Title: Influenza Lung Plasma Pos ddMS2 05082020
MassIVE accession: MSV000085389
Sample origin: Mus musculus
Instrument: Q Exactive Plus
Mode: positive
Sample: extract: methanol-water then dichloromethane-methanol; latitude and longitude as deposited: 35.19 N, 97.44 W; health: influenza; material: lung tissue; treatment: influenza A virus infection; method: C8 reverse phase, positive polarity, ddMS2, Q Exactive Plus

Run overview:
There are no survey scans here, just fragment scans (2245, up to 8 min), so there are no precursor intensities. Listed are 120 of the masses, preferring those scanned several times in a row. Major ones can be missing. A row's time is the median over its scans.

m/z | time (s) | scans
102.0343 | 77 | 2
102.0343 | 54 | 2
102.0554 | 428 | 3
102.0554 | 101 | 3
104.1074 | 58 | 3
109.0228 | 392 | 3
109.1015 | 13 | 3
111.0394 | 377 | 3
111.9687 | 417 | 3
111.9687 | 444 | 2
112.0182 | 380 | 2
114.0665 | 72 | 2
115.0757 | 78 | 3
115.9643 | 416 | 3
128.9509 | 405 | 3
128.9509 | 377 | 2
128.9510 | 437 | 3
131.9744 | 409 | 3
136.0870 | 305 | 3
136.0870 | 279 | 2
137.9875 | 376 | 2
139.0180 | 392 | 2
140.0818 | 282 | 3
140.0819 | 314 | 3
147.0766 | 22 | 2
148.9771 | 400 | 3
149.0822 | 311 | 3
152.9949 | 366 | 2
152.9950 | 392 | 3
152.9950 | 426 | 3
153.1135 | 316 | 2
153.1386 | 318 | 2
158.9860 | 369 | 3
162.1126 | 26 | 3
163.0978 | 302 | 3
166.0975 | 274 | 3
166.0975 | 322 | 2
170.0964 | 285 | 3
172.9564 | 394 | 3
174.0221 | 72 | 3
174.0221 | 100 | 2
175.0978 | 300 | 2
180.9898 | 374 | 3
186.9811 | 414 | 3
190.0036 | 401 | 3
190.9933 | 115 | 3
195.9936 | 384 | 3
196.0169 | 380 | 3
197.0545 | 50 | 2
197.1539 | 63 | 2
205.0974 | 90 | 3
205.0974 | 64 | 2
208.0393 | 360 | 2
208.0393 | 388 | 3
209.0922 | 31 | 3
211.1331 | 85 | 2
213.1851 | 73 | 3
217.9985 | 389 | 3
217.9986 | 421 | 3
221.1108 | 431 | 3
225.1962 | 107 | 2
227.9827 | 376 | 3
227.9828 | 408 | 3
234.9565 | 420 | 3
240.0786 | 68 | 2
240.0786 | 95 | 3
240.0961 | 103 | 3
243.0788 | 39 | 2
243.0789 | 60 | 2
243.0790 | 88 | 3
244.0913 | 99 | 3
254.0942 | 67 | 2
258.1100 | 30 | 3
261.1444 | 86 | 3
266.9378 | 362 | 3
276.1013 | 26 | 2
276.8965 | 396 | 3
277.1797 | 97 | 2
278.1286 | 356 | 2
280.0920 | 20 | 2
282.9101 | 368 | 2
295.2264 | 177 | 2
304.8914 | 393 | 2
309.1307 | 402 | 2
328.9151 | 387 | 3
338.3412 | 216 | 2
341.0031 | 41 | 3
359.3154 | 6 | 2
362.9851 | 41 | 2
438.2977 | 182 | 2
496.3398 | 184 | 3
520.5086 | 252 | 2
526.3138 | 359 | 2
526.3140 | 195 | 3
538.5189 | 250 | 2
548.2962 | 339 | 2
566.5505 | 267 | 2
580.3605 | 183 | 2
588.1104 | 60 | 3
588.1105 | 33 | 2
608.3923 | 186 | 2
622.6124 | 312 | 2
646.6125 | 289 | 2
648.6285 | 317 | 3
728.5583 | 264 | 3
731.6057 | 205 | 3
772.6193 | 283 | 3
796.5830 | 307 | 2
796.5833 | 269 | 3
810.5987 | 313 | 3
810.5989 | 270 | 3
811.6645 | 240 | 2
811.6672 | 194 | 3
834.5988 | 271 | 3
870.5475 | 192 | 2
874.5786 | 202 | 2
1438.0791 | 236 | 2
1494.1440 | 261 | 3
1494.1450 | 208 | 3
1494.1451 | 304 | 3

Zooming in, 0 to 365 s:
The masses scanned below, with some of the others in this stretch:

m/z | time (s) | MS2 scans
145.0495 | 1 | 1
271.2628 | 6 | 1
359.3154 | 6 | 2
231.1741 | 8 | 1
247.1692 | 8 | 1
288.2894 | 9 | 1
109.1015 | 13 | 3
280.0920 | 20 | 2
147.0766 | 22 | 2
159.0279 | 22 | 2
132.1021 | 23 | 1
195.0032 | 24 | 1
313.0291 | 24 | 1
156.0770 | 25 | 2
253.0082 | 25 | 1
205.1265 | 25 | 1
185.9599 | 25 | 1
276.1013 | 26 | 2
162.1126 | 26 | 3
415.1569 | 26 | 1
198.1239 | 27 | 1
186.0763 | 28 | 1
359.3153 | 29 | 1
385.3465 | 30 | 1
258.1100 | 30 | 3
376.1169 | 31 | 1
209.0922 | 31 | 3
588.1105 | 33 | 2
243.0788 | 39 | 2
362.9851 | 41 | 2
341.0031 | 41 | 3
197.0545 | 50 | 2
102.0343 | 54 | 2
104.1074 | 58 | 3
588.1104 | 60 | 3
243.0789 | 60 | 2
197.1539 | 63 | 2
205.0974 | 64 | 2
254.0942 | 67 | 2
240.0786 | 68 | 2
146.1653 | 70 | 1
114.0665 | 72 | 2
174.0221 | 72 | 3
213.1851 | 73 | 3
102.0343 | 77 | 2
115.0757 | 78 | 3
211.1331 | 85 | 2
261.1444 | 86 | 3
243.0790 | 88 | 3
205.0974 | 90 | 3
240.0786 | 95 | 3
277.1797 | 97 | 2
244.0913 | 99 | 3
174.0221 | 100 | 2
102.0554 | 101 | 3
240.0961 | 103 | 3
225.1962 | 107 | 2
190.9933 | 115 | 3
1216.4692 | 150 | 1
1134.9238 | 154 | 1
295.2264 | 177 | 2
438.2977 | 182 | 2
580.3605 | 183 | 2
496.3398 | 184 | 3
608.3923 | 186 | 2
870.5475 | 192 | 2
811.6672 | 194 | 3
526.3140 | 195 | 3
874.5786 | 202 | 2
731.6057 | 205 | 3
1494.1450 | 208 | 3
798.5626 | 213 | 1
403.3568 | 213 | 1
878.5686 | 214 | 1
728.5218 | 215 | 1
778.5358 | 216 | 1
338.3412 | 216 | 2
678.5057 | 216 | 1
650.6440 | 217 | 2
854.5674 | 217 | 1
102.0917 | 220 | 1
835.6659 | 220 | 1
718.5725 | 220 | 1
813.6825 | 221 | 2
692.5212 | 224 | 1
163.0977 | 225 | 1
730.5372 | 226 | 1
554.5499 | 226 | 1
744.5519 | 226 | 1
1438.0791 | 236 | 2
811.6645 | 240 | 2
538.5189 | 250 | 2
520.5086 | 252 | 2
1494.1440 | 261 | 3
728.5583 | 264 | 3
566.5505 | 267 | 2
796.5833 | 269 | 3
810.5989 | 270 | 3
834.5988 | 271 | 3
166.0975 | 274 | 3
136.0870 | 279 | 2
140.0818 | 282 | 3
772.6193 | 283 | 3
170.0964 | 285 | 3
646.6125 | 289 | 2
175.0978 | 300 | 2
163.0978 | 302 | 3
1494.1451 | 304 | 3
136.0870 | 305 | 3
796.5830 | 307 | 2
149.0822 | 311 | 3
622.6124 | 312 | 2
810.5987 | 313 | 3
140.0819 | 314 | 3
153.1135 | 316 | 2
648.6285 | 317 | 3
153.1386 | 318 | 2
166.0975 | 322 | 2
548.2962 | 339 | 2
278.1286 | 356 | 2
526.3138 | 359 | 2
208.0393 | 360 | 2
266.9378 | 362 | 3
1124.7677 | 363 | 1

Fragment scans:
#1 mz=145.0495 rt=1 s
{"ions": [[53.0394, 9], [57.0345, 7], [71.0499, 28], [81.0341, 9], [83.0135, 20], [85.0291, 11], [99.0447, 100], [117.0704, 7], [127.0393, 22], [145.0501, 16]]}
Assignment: Level 3: related to the [M+H-H2O]+ ion of Monomethyl glutaric acid, COC(=O)CCCC(=O)O, with +O (+15.9949 Da). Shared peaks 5, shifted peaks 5. That gives C6H9O4+. Treat the relationship as a lead only.
Peaks:
53.0394: C4H5+
57.0345: C3H5O+
71.0499: C4H7O+
81.0341: C5H5O+
85.0291: C4H5O2+
99.0447: C5H7O2+
127.0393: C6H7O3+
145.0501: C6H9O4+ (precursor)

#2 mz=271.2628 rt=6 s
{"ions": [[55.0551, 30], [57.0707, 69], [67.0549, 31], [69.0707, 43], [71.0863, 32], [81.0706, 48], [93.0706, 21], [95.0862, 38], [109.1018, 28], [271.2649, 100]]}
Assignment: Likely formula C17H34O2 ([M+H]+, ion C17H35O2+).
Peaks:
55.0551: C4H7+
57.0707: C4H9+
67.0549: C5H7+
69.0707: C5H9+
71.0863: C5H11+
81.0706: C6H9+
93.0706: C7H9+
95.0862: C7H11+
109.1018: C8H13+
271.2649: C17H35O2+ (precursor)

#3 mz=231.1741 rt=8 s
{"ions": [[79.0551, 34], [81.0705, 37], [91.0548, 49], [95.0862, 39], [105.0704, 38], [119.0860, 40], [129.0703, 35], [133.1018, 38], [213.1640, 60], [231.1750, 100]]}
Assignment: Ion formula C16H23O+; adduct and structure open.
Peaks:
79.0551: C6H7+
81.0705: C6H9+
91.0548: C7H7+
95.0862: C7H11+
105.0704: C8H9+
119.0860: C9H11+
129.0703: C10H9+
133.1018: C10H13+
213.1640: C16H21+
231.1750: C16H23O+ (precursor)

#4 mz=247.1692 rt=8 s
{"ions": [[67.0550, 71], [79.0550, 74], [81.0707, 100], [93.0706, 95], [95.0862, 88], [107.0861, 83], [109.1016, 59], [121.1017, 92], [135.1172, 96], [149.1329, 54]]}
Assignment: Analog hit: FA 18:3;O | [M+H-H2O]+ | delta -30.0470 | -C2H6. 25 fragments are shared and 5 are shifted. Ion formula C16H23O2+. The link is tentative.
Peaks:
67.0550: C5H7+
79.0550: C6H7+
81.0707: C6H9+
93.0706: C7H9+
95.0862: C7H11+
107.0861: C8H11+
109.1016: C8H13+
121.1017: C9H13+
135.1172: C10H15+
149.1329: C11H17+

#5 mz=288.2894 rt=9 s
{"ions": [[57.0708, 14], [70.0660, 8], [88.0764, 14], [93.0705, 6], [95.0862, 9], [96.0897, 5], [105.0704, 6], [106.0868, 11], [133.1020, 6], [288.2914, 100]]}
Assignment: Ion formula C17H38NO2+; adduct and structure open.
Peaks:
57.0708: C4H9+
93.0705: C7H9+
95.0862: C7H11+
288.2914: C17H38NO2+ (precursor)

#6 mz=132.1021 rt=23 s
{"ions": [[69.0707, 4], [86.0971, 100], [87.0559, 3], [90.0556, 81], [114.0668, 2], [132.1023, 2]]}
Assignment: [M+H]+ of C6H13NO2; a weak lead is Leucine, CC(C)CC(N)C(=O)O or something close to it. Class: Carboxylic acids and derivatives.
Peaks:
86.0971: C5H12N+
90.0556: C3H8NO2+
132.1023: C6H14NO2+ (precursor)

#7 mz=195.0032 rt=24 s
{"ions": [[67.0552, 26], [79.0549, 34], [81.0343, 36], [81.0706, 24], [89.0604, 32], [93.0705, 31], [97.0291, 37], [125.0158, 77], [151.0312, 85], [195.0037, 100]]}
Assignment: Unassigned.

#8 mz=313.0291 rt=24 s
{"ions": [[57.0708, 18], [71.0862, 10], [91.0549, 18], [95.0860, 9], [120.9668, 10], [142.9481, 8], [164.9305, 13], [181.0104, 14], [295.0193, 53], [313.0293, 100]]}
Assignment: Candidate ion formulas, none certain: C11H14BrN4O2+ 0.19. Neutral losses: H2O to 295.0193. By mass alone: 95.0860 C7H11+, 91.0549 C7H7+, 71.0862 C5H11+, 57.0708 C4H9+.

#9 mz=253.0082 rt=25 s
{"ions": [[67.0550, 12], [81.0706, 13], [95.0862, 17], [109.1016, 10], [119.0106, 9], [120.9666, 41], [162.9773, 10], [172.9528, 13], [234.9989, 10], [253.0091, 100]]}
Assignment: Likely formula C5H11O8P ([M+Na]+, ion C5H11NaO8P+).

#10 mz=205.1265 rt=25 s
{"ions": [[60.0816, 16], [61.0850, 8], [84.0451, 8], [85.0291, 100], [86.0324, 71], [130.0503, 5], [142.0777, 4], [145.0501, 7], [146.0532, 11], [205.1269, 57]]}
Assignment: Ion formula C9H18NO4+; adduct and structure open. Class: Carboxylic acids and derivatives. What was isolated is the M+1 isotope of that ion.

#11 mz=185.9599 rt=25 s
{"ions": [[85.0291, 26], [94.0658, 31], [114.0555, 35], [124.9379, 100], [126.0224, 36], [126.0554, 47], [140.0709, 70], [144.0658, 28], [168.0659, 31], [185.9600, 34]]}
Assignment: Likely inorganic or metal-containing ion. A better scan would help confirm this.

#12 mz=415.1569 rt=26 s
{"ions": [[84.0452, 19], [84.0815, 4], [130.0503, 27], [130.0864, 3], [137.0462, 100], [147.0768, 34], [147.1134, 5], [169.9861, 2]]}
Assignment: Candidate ion formulas, none certain: C15H23N6O8+ 0.41. By mass alone: 147.0768 C5H11N2O3+, 130.0503 C5H8NO3+, 84.0452 C4H6NO+.

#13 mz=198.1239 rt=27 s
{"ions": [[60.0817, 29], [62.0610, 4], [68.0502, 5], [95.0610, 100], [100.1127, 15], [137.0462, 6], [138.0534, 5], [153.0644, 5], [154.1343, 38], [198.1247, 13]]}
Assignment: [M+H]+ of C9H15N3O2; best candidate, uncertain: Hercynine, C[N+](C)(C)C(Cc1cnc[nH]1)C(=O)[O-]. Class: Carboxylic acids and derivatives.
Peaks:
60.0817: C3H10N+
62.0610: C2H8NO+
68.0502: C4H6N+
95.0610: C5H7N2+
100.1127: C6H14N+
154.1343: C8H16N3+
198.1247: C9H16N3O2+ (precursor)
Structure candidates for C9H15N3O2 [M+H]+, most likely first:
Hercynine, C[N+](C)(C)C(Cc1cnc[nH]1)C(=O)[O-] (68%)
none of these (32%)

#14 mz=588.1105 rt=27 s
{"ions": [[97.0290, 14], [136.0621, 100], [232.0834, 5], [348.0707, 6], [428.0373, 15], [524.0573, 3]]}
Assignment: [M+H]+ of C17H27N5O14P2; probably CCOC1OC(COP(=O)(O)OP(=O)(O)OCC2OC(n3cnc4c(N)ncnc43)C(O)C2O)C(O)C1O or a near isomer. Class: Purine nucleotides.
Peaks:
97.0290: C5H5O2+

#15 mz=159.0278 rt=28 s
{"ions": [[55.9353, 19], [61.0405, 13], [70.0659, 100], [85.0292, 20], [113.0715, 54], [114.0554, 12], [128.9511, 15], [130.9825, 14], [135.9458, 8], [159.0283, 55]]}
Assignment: Likely inorganic or metal-containing ion. A better scan would help confirm this.

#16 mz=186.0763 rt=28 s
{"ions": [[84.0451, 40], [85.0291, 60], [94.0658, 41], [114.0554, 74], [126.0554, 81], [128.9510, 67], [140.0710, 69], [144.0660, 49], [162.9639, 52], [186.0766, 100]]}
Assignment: Ion formula C8H12NO4+; adduct and structure open. A better scan would help confirm this.
Peaks:
84.0451: C4H6NO+
85.0291: C4H5O2+
94.0658: C6H8N+
114.0554: C5H8NO2+
126.0554: C6H8NO2+
140.0710: C7H10NO2+
144.0660: C6H10NO3+
186.0766: C8H12NO4+ (precursor)

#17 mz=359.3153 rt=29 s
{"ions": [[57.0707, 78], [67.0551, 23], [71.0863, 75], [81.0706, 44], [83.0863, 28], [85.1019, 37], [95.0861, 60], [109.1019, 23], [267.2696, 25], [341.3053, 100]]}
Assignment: By mass alone: 109.1019 C8H13+, 95.0861 C7H11+, 85.1019 C6H13+, 83.0863 C6H11+, 81.0706 C6H9+, 71.0863 C5H11+, 67.0551 C5H7+, 57.0707 C4H9+.

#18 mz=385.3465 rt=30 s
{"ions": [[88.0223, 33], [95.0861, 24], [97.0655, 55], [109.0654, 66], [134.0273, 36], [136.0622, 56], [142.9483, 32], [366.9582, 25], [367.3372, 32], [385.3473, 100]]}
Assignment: Neutral losses: H2O to 367.3372. By mass alone: 109.0654 C7H9O+, 97.0655 C6H9O+, 95.0861 C7H11+.

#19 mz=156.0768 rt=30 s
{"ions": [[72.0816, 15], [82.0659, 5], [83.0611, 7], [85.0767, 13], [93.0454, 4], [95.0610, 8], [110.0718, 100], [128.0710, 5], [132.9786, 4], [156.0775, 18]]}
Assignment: [M+H]+ of C6H9N3O2, probably histidine, NC(Cc1c[nH]cn1)C(=O)O. Class: Carboxylic acids and derivatives.
Peaks:
72.0816: C4H10N+
82.0659: C5H8N+
83.0611: C4H7N2+ (*Cc1c[nH]cn1)
85.0767: C4H9N2+
93.0454: C5H5N2+
95.0610: C5H7N2+
110.0718: C5H8N3+ histidine immonium
156.0775: C6H10N3O2+ (precursor)
Structure candidates for C6H9N3O2 [M+H]+, most likely first:
histidine, NC(Cc1c[nH]cn1)C(=O)O (85%)
none of these (15%)

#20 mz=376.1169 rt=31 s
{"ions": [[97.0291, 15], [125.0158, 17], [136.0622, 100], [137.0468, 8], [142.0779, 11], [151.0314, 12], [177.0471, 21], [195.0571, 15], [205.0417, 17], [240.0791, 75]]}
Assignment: Candidate ion formulas, none certain: C17H19ClN5O3+ 0.14. By mass alone: 137.0468 C5H5N4O+, 97.0291 C5H5O2+.

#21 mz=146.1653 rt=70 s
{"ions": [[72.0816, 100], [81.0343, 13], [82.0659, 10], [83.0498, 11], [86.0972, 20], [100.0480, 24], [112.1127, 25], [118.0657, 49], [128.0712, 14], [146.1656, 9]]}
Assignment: [M+H]+ of C7H19N3: spermidine, NCCCCNCCCN.

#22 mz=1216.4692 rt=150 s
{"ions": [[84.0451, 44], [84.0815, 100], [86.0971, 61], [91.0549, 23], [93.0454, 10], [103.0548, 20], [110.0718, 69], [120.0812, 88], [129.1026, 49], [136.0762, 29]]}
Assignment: By mass alone: 120.0812 C8H10N+, 110.0718 C5H8N3+, 103.0548 C8H7+, 93.0454 C5H5N2+, 91.0549 C7H7+, 86.0971 C5H12N+, 84.0815 C5H10N+, 84.0451 C4H6NO+.

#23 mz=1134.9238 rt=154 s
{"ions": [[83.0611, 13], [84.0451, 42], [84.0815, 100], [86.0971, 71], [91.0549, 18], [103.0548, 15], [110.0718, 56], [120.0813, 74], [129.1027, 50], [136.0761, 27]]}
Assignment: By mass alone: 120.0813 C8H10N+, 110.0718 C5H8N3+, 103.0548 C8H7+, 91.0549 C7H7+, 86.0971 C5H12N+, 84.0815 C5H10N+, 84.0451 C4H6NO+, 83.0611 C4H7N2+.

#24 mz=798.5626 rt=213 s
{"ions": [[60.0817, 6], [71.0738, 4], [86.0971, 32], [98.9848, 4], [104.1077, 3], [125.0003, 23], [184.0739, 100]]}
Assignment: Lipid PC 36:4;O (C44H80NO9P, [M+H]+); chains and positions are not fixed.
Peaks:
60.0817: C3H10N+
86.0971: C5H12N+
125.0003: C2H6O4P+
184.0739: C5H15NO4P+

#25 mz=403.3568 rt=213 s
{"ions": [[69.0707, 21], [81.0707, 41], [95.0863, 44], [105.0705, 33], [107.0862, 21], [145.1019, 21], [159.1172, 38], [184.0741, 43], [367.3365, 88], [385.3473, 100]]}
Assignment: Level 2: C27H46O2 | [M+H]+ | CC(C)CCCC(C)C1CCC2C3CC4OC45CC(O)CCC5(C)C3CCC12C.
Peaks:
69.0707: C5H9+
81.0707: C6H9+
95.0863: C7H11+
105.0705: C8H9+
107.0862: C8H11+
145.1019: C11H13+
159.1172: C12H15+
367.3365: C27H43+
385.3473: C27H45O+

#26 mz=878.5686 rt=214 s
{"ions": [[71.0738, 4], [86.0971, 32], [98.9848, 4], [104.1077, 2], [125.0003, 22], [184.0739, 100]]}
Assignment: [M+H]+ of PC 44:12, C52H80NO8P (rule-based lipid annotation). Sum composition; the individual chains are not resolved.
Peaks:
86.0971: C5H12N+
125.0003: C2H6O4P+
184.0739: C5H15NO4P+

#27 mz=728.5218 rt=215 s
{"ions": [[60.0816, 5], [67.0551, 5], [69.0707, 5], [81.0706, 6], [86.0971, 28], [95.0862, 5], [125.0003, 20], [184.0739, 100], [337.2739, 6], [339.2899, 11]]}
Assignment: phosphatidylcholine; PC 32:3; C40H74NO8P; [M+H]+.
Peaks:
60.0816: C3H10N+
67.0551: C5H7+
69.0707: C5H9+
81.0706: C6H9+
86.0971: C5H12N+
95.0862: C7H11+
125.0003: C2H6O4P+
184.0739: C5H15NO4P+
339.2899: C21H39O3+

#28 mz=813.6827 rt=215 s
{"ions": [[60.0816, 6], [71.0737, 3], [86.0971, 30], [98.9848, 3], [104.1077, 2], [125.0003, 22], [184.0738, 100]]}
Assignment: [M+H]+ of SM 42:2;O2, C47H93N2O6P (rule-based lipid annotation).
Peaks:
60.0816: C3H10N+
86.0971: C5H12N+
125.0003: C2H6O4P+
184.0738: C5H15NO4P+

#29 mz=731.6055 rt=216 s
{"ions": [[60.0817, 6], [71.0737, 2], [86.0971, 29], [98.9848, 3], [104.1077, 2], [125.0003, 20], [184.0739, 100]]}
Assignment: sphingomyelin; SM 36:1;O2; C41H83N2O6P; [M+H]+.
Peaks:
60.0817: C3H10N+
86.0971: C5H12N+
125.0003: C2H6O4P+
184.0739: C5H15NO4P+

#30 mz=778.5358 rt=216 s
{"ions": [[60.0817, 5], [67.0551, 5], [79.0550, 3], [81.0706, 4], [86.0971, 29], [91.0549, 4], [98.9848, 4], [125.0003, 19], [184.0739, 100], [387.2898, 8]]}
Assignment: PC 36:6, C44H76NO8P, [M+H]+; phosphatidylcholine by its class-specific fragments.
Peaks:
60.0817: C3H10N+
67.0551: C5H7+
86.0971: C5H12N+
125.0003: C2H6O4P+
184.0739: C5H15NO4P+

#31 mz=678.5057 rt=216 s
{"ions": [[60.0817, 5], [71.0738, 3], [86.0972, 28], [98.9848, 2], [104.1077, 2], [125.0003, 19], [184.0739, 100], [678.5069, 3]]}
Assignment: [M+H]+ of PC 28:0, C36H72NO8P (rule-based lipid annotation).
Peaks:
60.0817: C3H10N+
86.0972: C5H12N+
125.0003: C2H6O4P+
184.0739: C5H15NO4P+
678.5069: C36H73NO8P+ (precursor)

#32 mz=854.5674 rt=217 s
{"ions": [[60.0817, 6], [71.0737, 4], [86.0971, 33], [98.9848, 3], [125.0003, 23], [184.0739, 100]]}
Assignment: Lipid: PC 42:10 (C50H80NO8P, [M+H]+).
Peaks:
60.0817: C3H10N+
86.0971: C5H12N+
125.0003: C2H6O4P+
184.0739: C5H15NO4P+

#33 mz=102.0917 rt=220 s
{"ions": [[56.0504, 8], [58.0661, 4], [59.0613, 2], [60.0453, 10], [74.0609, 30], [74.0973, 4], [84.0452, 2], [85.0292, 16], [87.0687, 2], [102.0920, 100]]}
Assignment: Ion formula C5H12NO+; adduct and structure open. Class: Carboxylic acids and derivatives.
Peaks:
56.0504: C3H6N+
58.0661: C3H8N+
60.0453: C2H6NO+
74.0609: C3H8NO+
74.0973: C4H12N+
102.0920: C5H12NO+ (precursor)

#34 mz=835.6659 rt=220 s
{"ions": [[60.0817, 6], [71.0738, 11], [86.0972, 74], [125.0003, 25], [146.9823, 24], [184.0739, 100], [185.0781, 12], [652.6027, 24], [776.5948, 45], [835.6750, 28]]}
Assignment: Ion formula C47H93N2NaO6P+; adduct and structure open. Class: Sphingolipids.
Peaks:
60.0817: C3H10N+
86.0972: C5H12N+
146.9823: C2H5NaO4P+
652.6027: C42H79NNaO2+
776.5948: C44H84NNaO6P+
835.6750: C47H93N2NaO6P+ (precursor)

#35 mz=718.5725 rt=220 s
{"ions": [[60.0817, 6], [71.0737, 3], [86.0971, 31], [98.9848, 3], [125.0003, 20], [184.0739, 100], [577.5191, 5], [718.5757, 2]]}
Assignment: ether phosphatidylcholine; PC O-32:1; C40H80NO7P; [M+H]+.
Peaks:
60.0817: C3H10N+
86.0971: C5H12N+
125.0003: C2H6O4P+
184.0739: C5H15NO4P+
718.5757: C40H81NO7P+ (precursor)

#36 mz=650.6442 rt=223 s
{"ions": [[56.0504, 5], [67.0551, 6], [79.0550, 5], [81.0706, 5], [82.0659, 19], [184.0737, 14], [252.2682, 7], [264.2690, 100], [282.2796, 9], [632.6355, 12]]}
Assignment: Lipid: Cer 18:1;O2/24:0 (C42H83NO3, [M+H]+).
Peaks:
56.0504: C3H6N+
67.0551: C5H7+
79.0550: C6H7+
81.0706: C6H9+
82.0659: C5H8N+
264.2690: C18H34N+
282.2796: C18H36NO+
632.6355: C42H82NO2+

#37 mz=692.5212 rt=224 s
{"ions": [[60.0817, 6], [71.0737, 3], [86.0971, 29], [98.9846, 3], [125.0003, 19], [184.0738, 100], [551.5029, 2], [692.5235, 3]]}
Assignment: [M+H]+ of PC 29:0, C37H74NO8P (rule-based lipid annotation). Only the total of carbons and double bonds is known.
Peaks:
60.0817: C3H10N+
86.0971: C5H12N+
125.0003: C2H6O4P+
184.0738: C5H15NO4P+
692.5235: C37H75NO8P+ (precursor)

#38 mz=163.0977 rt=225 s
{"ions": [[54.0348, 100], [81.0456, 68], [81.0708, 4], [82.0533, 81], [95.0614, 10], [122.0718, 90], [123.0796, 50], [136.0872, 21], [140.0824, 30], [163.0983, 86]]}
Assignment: Ion formula C8H11N4+; adduct and structure open.
Peaks:
54.0348: C3H4N+
81.0456: C4H5N2+
95.0614: C5H7N2+
122.0718: C6H8N3+
123.0796: C6H9N3+•
136.0872: C7H10N3+
163.0983: C8H11N4+ (precursor)

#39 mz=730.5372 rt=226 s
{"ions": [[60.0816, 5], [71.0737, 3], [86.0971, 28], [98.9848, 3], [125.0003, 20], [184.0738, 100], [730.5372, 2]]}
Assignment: Lipid: PC 32:2 (C40H76NO8P, [M+H]+).
Peaks:
60.0816: C3H10N+
86.0971: C5H12N+
125.0003: C2H6O4P+
184.0738: C5H15NO4P+
730.5372: C40H77NO8P+ (precursor)

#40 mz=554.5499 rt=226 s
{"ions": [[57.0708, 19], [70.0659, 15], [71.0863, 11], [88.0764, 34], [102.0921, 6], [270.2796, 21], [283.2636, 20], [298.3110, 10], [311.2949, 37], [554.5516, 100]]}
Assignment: Ion formula C35H72NO3+; adduct and structure open.
Peaks:
57.0708: C4H9+
71.0863: C5H11+
270.2796: C17H36NO+
283.2636: C18H35O2+
298.3110: C19H40NO+
311.2949: C20H39O2+
554.5516: C35H72NO3+ (precursor)

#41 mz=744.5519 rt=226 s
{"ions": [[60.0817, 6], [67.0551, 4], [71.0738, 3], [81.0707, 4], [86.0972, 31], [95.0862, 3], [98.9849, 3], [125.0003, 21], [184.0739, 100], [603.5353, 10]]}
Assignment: Ion formula C41H79NO8P+; adduct and structure open. Class: Glycerophospholipids.
Peaks:
60.0817: C3H10N+
86.0972: C5H12N+
125.0003: C2H6O4P+
184.0739: C5H15NO4P+

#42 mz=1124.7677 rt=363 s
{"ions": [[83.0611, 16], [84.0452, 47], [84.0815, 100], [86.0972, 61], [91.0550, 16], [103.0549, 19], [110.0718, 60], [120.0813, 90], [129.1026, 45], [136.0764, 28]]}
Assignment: By mass alone: 136.0764 C8H10NO+, 120.0813 C8H10N+, 110.0718 C5H8N3+, 103.0549 C8H7+, 91.0550 C7H7+, 86.0972 C5H12N+, 84.0815 C5H10N+, 84.0452 C4H6NO+, 83.0611 C4H7N2+.

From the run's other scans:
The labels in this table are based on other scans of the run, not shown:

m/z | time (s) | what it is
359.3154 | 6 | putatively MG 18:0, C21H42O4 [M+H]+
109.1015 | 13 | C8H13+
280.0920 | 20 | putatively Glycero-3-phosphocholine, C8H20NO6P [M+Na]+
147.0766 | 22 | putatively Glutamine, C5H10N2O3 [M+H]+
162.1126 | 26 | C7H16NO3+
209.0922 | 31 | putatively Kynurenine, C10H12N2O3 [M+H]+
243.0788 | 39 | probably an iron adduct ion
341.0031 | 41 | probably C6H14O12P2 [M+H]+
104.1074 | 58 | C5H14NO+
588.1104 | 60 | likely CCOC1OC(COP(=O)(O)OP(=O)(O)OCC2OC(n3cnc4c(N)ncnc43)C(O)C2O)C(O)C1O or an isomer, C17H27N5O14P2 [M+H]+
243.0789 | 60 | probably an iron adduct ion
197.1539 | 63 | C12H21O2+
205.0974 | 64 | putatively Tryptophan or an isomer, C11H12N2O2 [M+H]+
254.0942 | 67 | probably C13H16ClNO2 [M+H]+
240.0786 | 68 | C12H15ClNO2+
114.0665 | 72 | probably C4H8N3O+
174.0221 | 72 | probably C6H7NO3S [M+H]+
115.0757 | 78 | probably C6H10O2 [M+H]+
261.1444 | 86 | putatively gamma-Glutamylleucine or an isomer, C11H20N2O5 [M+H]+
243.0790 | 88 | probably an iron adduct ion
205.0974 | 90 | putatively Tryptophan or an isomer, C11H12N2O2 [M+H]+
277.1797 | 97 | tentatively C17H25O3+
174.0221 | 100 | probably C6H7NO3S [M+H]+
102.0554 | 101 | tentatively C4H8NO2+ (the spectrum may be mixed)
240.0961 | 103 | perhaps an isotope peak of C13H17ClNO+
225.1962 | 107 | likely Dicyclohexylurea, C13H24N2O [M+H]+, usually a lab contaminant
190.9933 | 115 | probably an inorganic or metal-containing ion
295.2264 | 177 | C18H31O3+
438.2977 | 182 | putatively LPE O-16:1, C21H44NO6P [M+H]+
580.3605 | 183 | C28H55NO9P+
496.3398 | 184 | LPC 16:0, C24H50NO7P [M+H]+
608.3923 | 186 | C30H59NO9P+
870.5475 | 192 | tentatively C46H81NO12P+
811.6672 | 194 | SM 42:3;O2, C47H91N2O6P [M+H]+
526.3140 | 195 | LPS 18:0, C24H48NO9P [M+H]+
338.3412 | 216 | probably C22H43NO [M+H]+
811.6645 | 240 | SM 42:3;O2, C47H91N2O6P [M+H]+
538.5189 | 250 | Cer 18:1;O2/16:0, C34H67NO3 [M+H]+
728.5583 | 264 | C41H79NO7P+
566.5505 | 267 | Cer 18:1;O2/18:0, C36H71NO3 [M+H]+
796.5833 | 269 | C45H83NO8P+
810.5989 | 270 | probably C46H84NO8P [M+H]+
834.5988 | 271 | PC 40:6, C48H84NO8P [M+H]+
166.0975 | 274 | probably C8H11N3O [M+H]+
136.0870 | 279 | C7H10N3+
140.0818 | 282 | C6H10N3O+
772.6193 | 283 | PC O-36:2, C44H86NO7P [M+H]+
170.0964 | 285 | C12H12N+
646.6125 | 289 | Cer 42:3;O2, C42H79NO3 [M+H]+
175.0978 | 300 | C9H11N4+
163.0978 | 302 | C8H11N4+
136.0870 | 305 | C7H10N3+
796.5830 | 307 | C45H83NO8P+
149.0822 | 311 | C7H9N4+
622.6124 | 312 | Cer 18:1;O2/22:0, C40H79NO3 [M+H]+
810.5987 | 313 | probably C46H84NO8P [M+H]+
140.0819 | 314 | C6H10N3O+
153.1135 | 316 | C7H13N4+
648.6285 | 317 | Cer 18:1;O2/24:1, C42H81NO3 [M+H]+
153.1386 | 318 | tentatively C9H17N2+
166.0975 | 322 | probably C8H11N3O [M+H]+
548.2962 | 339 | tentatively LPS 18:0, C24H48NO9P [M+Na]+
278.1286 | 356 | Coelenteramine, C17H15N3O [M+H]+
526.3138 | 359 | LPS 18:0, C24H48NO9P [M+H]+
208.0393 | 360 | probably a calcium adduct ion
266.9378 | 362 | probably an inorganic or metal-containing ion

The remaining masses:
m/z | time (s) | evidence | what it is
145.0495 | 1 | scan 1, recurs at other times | C6H9O4+ (perhaps background, or a peak's tail)
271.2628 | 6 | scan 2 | probably C17H34O2 [M+H]+
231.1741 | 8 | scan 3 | C16H23O+
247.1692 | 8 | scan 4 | C16H23O2+
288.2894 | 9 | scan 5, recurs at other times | C17H38NO2+ (perhaps background, or a peak's tail)
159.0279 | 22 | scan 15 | probably an inorganic or metal-containing ion
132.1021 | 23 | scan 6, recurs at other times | tentatively Leucine or an isomer, C6H13NO2 [M+H]+ (perhaps background, or a peak's tail)
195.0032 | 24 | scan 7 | unassigned
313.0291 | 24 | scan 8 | unassigned
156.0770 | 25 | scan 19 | likely histidine, C6H9N3O2 [M+H]+
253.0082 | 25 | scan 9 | probably C5H11O8P [M+Na]+
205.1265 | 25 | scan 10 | perhaps an isotope peak of C9H18NO4+
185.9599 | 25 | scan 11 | probably an inorganic or metal-containing ion
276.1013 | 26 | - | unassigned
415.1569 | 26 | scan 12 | unassigned
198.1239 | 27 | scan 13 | tentatively Hercynine, C9H15N3O2 [M+H]+
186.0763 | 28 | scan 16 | probably C8H12NO4+
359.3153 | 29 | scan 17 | unassigned
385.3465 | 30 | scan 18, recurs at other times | unassigned (perhaps background, or a peak's tail)
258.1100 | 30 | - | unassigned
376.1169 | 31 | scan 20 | unassigned
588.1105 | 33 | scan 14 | likely CCOC1OC(COP(=O)(O)OP(=O)(O)OCC2OC(n3cnc4c(N)ncnc43)C(O)C2O)C(O)C1O or an isomer, C17H27N5O14P2 [M+H]+
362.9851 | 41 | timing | probably [M+Na]+ of the molecule that gives 341.0031 (C6H14O12P2)
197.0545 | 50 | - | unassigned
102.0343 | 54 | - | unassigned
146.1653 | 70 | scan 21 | likely spermidine, C7H19N3 [M+H]+
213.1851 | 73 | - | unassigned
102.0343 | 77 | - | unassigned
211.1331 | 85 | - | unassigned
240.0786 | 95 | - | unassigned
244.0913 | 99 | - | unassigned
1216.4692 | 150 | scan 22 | unassigned
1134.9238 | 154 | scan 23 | unassigned
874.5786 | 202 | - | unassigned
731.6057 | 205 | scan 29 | SM 36:1;O2, C41H83N2O6P [M+H]+
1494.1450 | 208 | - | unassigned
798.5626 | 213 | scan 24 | PC 36:4;O, C44H80NO9P [M+H]+
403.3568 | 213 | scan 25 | putatively CC(C)CCCC(C)C1CCC2C3CC4OC45CC(O)CCC5(C)C3CCC12C, C27H46O2 [M+H]+
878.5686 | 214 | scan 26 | PC 44:12, C52H80NO8P [M+H]+
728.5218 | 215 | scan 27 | PC 32:3, C40H74NO8P [M+H]+
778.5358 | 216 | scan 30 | PC 36:6, C44H76NO8P [M+H]+
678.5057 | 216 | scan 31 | PC 28:0, C36H72NO8P [M+H]+
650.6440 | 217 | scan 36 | Cer 18:1;O2/24:0, C42H83NO3 [M+H]+
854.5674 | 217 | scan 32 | PC 42:10, C50H80NO8P [M+H]+
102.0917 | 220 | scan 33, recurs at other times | C5H12NO+ (perhaps background, or a peak's tail)
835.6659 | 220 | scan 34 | C47H93N2NaO6P+
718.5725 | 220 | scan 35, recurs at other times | PC O-32:1, C40H80NO7P [M+H]+ (perhaps background, or a peak's tail)
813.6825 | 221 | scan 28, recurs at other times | SM 42:2;O2, C47H93N2O6P [M+H]+ (perhaps background, or a peak's tail)
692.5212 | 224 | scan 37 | PC 29:0, C37H74NO8P [M+H]+
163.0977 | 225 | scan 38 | C8H11N4+
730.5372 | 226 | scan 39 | PC 32:2, C40H76NO8P [M+H]+
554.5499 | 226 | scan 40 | C35H72NO3+
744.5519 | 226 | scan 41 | C41H79NO8P+
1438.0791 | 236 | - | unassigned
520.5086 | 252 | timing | probably [M+H-H2O]+ of the molecule that gives 538.5189 (Cer 18:1;O2/16:0)
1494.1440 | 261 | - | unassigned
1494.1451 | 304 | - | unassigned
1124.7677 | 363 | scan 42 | unassigned

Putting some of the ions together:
- At 41 s, 2 masses probably come from one molecule, C6H14O12P2: 341.0031 [M+H]+ and 362.9851 [M+Na]+.
- At 250 s, 2 masses probably come from one molecule, Cer 18:1;O2/16:0 (C34H67NO3): 538.5189 [M+H]+ and 520.5086 [M+H-H2O]+.